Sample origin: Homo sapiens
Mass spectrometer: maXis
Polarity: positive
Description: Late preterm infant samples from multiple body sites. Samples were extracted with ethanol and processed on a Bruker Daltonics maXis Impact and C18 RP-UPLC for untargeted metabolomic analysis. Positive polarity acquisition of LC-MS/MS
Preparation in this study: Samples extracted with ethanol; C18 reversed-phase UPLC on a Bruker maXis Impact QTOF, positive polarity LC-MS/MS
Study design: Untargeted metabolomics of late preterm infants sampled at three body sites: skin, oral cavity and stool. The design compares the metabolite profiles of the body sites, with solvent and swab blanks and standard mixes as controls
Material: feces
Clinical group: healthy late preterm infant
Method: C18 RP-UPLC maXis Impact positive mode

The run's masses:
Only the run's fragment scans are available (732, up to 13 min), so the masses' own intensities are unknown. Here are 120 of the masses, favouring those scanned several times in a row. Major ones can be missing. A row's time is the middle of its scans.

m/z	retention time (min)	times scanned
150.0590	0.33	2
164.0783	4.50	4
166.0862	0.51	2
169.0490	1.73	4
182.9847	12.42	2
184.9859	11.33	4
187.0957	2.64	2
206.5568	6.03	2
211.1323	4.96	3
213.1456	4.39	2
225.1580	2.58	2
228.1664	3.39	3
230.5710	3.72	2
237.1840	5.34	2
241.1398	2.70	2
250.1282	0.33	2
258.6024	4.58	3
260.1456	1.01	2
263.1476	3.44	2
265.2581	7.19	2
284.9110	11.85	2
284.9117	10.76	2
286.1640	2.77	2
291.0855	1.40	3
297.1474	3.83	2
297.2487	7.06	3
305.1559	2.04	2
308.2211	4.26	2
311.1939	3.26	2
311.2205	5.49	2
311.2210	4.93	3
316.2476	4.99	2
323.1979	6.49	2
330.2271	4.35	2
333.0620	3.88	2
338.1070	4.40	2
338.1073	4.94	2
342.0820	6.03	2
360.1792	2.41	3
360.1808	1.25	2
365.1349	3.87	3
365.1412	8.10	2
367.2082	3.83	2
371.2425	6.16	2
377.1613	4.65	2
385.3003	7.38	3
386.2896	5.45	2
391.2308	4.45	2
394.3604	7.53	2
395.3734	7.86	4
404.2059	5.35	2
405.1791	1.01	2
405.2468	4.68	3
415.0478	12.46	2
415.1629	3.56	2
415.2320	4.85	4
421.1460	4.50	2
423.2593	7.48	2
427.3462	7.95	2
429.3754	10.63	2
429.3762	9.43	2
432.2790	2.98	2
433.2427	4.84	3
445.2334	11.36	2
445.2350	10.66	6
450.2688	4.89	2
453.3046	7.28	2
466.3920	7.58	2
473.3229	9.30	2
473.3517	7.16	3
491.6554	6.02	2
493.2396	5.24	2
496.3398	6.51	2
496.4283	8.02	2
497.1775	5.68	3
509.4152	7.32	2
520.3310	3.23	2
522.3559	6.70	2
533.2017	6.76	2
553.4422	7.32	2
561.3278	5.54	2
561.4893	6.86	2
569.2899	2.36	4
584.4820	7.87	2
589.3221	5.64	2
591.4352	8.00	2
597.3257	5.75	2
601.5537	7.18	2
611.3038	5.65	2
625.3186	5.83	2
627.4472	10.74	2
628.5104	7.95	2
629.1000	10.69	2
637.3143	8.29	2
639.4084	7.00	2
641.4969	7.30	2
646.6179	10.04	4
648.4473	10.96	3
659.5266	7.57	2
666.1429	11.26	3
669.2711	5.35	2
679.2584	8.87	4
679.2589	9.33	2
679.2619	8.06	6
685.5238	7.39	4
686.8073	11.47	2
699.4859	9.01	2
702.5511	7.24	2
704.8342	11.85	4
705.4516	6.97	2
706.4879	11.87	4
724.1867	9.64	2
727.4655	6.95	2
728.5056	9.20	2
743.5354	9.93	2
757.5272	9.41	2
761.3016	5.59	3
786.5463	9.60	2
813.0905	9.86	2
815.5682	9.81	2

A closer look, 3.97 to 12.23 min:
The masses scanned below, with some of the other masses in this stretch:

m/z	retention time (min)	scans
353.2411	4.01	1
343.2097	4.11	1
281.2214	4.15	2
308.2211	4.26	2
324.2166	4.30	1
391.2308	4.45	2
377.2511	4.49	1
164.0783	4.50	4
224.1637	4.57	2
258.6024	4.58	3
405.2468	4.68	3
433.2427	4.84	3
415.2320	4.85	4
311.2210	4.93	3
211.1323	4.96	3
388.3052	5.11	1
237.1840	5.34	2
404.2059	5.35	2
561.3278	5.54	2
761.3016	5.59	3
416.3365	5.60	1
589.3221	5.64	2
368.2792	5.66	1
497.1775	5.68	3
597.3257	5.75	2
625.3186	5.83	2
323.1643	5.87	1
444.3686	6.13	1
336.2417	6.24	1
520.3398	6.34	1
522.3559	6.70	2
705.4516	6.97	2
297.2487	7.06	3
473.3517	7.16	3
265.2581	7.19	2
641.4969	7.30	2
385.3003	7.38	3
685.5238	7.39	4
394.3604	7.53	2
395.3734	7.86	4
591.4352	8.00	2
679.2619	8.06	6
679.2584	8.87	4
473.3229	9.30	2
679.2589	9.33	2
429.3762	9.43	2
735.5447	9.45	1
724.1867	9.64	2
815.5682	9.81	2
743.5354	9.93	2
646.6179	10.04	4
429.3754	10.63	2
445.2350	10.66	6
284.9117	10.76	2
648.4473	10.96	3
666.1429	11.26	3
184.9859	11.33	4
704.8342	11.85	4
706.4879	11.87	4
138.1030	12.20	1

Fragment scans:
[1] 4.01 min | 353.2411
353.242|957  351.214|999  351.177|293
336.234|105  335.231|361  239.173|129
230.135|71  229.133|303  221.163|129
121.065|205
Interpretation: Ion formula probably C19H33N2O4+. This scan alone may not settle the call.

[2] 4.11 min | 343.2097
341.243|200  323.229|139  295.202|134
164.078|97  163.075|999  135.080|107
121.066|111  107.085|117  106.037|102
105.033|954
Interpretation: No annotation.

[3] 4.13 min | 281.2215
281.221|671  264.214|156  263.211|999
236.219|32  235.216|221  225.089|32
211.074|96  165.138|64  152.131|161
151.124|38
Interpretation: Ion C16H29N2O2+, likely [M+H]+ of C16H28N2O2; structure open. Confidence 0.98.
Peak formulas, by exact mass:
- 165.138: C10H17N2+ loss of C6H12O2
- 235.216: C15H27N2+ loss of CH2O2
- 263.211: C16H27N2O+ loss of H2O
- 281.221: C16H29N2O2+ precursor

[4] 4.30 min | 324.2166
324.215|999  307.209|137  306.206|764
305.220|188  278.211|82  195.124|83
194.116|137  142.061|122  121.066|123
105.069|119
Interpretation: Ion C18H30NO4+, likely [M+H]+ of C18H29NO4; structure open. Confidence 0.94.
Peak formulas, by exact mass:
- 105.069: C8H9+
- 121.066: C8H9O+
- 278.211: C17H28NO2+ loss of CH2O2
- 306.206: C18H28NO3+ loss of H2O
- 324.215: C18H30NO4+ precursor

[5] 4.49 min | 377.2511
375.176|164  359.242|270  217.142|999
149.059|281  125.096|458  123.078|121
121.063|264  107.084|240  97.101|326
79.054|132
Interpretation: Ion formula probably C19H37O7+.
Peak formulas, by exact mass:
- 79.054: C6H7+
- 97.101: C7H13+
- 107.084: C8H11+
- 125.096: C8H13O+
- 149.059: C9H9O2+
- 217.142: C11H21O4+ loss of C8H16O3
- 359.242: C19H35O6+ loss of H2O

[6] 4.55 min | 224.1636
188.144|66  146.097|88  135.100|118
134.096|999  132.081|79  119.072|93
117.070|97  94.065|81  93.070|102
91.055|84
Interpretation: The ion is C13H22NO2+. Confidence 0.99.
Peak formulas, by exact mass:
- 91.055: C7H7+ loss of C6H15NO2
- 93.070: C7H9+ loss of C6H13NO2
- 94.065: C6H8N+ loss of C7H14O2
- 117.070: C9H9+
- 134.096: C9H12N+ loss of C4H10O2
- 146.097: C10H12N+
- 188.144: C13H18N+ loss of 2 H2O

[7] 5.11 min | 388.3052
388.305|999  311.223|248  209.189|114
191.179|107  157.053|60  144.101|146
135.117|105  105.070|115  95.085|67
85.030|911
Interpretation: acylcarnitine; CAR 14:0;O; C21H41NO5; [M+H]+.
Peak formulas, by exact mass:
- 85.030: C4H5O2+
- 95.085: C7H11+
- 105.070: C8H9+
- 135.117: C10H15+
- 144.101: C7H14NO2+
- 191.179: C14H23+
- 209.189: C14H25O+ loss of C7H17NO4
- 311.223: C18H31O4+
- 388.305: C21H42NO5+ precursor

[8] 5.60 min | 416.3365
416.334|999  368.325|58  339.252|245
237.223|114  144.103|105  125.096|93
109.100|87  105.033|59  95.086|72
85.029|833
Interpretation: CAR 16:0;O, C23H45NO5, [M+H]+; acylcarnitine by its class-specific fragments. The places of the oxygens and of any double bond are not determined.
Peak formulas, by exact mass:
- 85.029: C4H5O2+
- 95.086: C7H11+
- 105.033: C7H5O+
- 109.100: C8H13+
- 125.096: C8H13O+
- 144.103: C7H14NO2+
- 237.223: C16H29O+ loss of C7H17NO4
- 339.252: C20H35O4+
- 416.334: C23H46NO5+ precursor

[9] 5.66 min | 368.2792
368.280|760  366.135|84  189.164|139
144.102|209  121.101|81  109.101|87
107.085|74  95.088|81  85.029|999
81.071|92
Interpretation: The ion is C21H38NO4+. Confidence 1.00. Likely class: Fatty Acyls.
Peak formulas, by exact mass:
- 81.071: C6H9+
- 85.029: C4H5O2+
- 107.085: C8H11+
- 109.101: C8H13+
- 121.101: C9H13+
- 144.102: C7H14NO2+
- 189.164: C14H21+ loss of C7H17NO4
- 368.280: C21H38NO4+ precursor

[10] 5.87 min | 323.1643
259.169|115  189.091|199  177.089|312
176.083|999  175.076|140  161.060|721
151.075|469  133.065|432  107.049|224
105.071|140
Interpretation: The ion is C21H23O3+. Confidence 0.94.
Peak formulas, by exact mass:
- 105.071: C8H9+
- 107.049: C7H7O+
- 133.065: C9H9O+ loss of C12H14O2
- 151.075: C9H11O2+ loss of C12H12O
- 161.060: C10H9O2+ loss of C11H14O
- 175.076: C11H11O2+ loss of C10H12O
- 189.091: C12H13O2+ loss of C9H10O

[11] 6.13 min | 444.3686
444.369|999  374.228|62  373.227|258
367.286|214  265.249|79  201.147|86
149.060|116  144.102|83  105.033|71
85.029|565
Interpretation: CAR 18:0;O, C25H49NO5, [M+H]+; acylcarnitine by its class-specific fragments.
Peak formulas, by exact mass:
- 85.029: C4H5O2+
- 105.033: C7H5O+
- 144.102: C7H14NO2+
- 149.060: C9H9O2+
- 201.147: C11H21O3+
- 367.286: C22H39O4+
- 444.369: C25H50NO5+ precursor

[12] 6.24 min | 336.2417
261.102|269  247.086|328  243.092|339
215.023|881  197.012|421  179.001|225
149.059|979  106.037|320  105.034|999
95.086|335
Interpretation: Small ions: 95.086 C7H11+.

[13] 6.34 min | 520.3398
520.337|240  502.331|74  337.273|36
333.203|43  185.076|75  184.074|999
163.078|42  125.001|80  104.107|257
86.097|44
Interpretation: [M+H]+ of LPC 18:2, C26H50NO7P (rule-based lipid annotation). The chain is known only by its carbons and double bonds.
Peak formulas, by exact mass:
- 86.097: C5H12N+
- 104.107: C5H14NO+
- 125.001: C2H6O4P+
- 184.074: C5H15NO4P+
- 502.331: C26H49NO6P+ loss of H2O
- 520.337: C26H51NO7P+ precursor

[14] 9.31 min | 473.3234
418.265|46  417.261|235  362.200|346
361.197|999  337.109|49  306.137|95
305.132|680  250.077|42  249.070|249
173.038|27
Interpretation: Ion C29H46O3P+, likely [M+H]+ of C29H45O3P; structure open. Confidence 0.94. Likely class: Benzene and substituted derivatives.
Peak formulas, by exact mass:
- 305.132: C17H22O3P+ loss of C12H24
- 361.197: C21H30O3P+ loss of C8H16
Candidates for C29H45O3P [M+H]+, with the chance of each:
- CC(C)(C)c1ccc(OP(C)(=O)Oc2ccc(C(C)(C)C)cc2C(C)(C)C)c(C(C)(C)C)c1: 0.25
- bis(2,4-ditert-butylphenyl) methyl phosphite, COP(Oc1ccc(C(C)(C)C)cc1C(C)(C)C)Oc1ccc(C(C)(C)C)cc1C(C)(C)C: 0.14
- Cc1cc(C(C)(C)C)c(OP(O)Oc2ccc(C(C)(C)C)cc2C(C)(C)C)c(C(C)(C)C)c1: 0.11
- other: 0.50

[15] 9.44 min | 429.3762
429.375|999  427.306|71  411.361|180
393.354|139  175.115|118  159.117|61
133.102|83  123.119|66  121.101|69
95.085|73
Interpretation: The ion is C29H49O2+. Confidence 0.98.
Peak formulas, by exact mass:
- 95.085: C7H11+
- 121.101: C9H13+
- 123.119: C9H15+
- 133.102: C10H13+
- 159.117: C12H15+
- 393.354: C29H45+ loss of 2 H2O
- 411.361: C29H47O+ loss of H2O
- 429.375: C29H49O2+ precursor
Candidates for C29H48O2 [M+H]+, with the chance of each:
- Stigmastane-3,6-dione, CCC(CCC(C)C1CCC2C3CC(=O)C4CC(=O)CCC4(C)C3CCC12C)C(C)C: 0.13
- CCC(CCC(C)C1CCC2C3C(=O)C=C4CC(O)CCC4(C)C3CCC12C)C(C)C: 0.08
- other: 0.79

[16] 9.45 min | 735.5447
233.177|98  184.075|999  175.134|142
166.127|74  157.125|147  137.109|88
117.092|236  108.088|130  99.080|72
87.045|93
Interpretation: The ion is C42H76N2O6P+. Confidence 0.90.
Peak formulas, by exact mass:
- 87.045: C4H7O2+
- 99.080: C6H11O+
- 117.092: C6H13O2+

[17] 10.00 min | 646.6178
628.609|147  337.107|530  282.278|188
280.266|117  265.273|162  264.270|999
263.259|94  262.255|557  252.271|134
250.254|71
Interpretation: Ion C42H80NO3+, likely [M+H]+ of C42H79NO3; structure open. Confidence 0.98.
Peak formulas, by exact mass:
- 250.254: C17H32N+
- 252.271: C17H34N+
- 262.255: C18H32N+
- 264.270: C18H34N+
- 280.266: C18H34NO+
- 282.278: C18H36NO+
- 628.609: C42H78NO2+ loss of H2O

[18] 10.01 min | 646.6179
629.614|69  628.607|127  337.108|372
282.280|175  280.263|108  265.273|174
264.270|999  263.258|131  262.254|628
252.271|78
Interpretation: Ion C42H80NO3+, likely [M+H]+ of C42H79NO3; structure open. Confidence 0.98.
Peak formulas, by exact mass:
- 252.271: C17H34N+
- 262.254: C18H32N+
- 264.270: C18H34N+
- 280.263: C18H34NO+
- 282.280: C18H36NO+
- 628.607: C42H78NO2+ loss of H2O

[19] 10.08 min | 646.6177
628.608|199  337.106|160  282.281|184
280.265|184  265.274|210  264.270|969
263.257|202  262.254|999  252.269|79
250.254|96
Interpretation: Ion C42H80NO3+, likely [M+H]+ of C42H79NO3; structure open. Confidence 0.98.
Peak formulas, by exact mass:
- 250.254: C17H32N+
- 252.269: C17H34N+
- 262.254: C18H32N+
- 264.270: C18H34N+
- 280.265: C18H34NO+
- 282.281: C18H36NO+
- 628.608: C42H78NO2+ loss of H2O

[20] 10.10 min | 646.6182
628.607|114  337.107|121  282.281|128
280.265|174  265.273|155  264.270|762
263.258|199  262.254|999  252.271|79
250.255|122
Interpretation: Ion C42H80NO3+, likely [M+H]+ of C42H79NO3; structure open. Confidence 0.98.
Peak formulas, by exact mass:
- 250.255: C17H32N+
- 252.271: C17H34N+
- 262.254: C18H32N+
- 264.270: C18H34N+
- 280.265: C18H34NO+
- 282.281: C18H36NO+
- 628.607: C42H78NO2+ loss of H2O

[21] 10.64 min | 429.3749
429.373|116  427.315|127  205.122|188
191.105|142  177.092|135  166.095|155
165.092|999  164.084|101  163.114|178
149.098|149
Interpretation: The ion is C29H49O2+. Confidence 0.98. Likely class: Prenol lipids.
Peak formulas, by exact mass:
- 165.092: C10H13O2+
- 177.092: C11H13O2+
- 191.105: C12H15O2+
- 205.122: C13H17O2+
- 429.373: C29H49O2+ precursor
Candidates for C29H48O2 [M+H]+, with the chance of each:
- Cc1c(C)c2c(c(C)c1O)CCC(C)(C=CCC(C)CCCC(C)CCCC(C)C)O2: 0.26
- other: 0.74

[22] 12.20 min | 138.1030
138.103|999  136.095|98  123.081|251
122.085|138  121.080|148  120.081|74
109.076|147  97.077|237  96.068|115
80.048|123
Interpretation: Ion formula probably C7H12N3+. Confidence 0.75.
Peak formulas, by exact mass:
- 80.048: C5H6N+ loss of C2H6N2
- 97.077: C5H9N2+ loss of C2H3N
- 109.076: C6H9N2+ loss of CH3N
- 138.103: C7H12N3+ precursor

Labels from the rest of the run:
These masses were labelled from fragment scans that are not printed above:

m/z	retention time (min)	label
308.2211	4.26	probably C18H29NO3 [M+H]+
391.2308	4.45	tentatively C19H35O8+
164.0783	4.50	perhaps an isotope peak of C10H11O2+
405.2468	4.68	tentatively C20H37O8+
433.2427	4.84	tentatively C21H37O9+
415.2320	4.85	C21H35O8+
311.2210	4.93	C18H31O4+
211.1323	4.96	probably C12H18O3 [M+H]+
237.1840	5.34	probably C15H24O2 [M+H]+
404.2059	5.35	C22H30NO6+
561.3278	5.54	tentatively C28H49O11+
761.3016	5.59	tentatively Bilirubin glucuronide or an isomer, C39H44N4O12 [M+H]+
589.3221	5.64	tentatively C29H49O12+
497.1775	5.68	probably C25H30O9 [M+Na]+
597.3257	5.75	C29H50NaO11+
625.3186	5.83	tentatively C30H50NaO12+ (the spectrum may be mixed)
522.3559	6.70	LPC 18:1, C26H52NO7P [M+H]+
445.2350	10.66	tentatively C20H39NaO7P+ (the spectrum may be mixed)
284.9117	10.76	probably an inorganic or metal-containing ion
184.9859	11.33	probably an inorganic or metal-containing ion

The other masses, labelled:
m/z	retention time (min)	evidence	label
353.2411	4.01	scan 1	tentatively C19H33N2O4+
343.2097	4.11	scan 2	unknown
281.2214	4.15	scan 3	probably C16H28N2O2 [M+H]+
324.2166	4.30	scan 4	probably C18H29NO4 [M+H]+
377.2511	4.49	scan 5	tentatively C19H37O7+
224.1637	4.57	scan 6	C13H22NO2+
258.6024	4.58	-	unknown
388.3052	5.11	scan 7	CAR 14:0;O, C21H41NO5 [M+H]+
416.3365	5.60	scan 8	CAR 16:0;O, C23H45NO5 [M+H]+
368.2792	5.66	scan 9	C21H38NO4+
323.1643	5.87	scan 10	C21H23O3+
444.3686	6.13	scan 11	CAR 18:0;O, C25H49NO5 [M+H]+
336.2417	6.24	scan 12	unknown
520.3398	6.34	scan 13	LPC 18:2, C26H50NO7P [M+H]+
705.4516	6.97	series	likely an ethoxylated polymer, in a series 44.026 Da apart in neutral mass
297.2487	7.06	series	likely an ethoxylated polymer, in a series 44.026 Da apart in neutral mass
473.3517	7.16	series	likely an ethoxylated polymer, in a series 44.026 Da apart in neutral mass
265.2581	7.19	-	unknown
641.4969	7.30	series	likely an ethoxylated polymer, in a series 44.026 Da apart in neutral mass
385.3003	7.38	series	likely an ethoxylated polymer, in a series 44.026 Da apart in neutral mass
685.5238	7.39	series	likely an ethoxylated polymer, in a series 44.026 Da apart in neutral mass
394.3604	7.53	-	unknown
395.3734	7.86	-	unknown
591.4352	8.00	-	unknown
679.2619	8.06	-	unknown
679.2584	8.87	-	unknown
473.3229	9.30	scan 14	probably C29H45O3P [M+H]+
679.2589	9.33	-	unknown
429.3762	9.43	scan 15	C29H49O2+
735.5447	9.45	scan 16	C42H76N2O6P+
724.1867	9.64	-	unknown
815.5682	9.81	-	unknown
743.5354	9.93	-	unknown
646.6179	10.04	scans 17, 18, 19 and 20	probably C42H79NO3 [M+H]+
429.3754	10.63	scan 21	C29H49O2+
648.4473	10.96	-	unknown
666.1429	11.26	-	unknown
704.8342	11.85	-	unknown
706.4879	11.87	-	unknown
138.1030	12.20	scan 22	tentatively C7H12N3+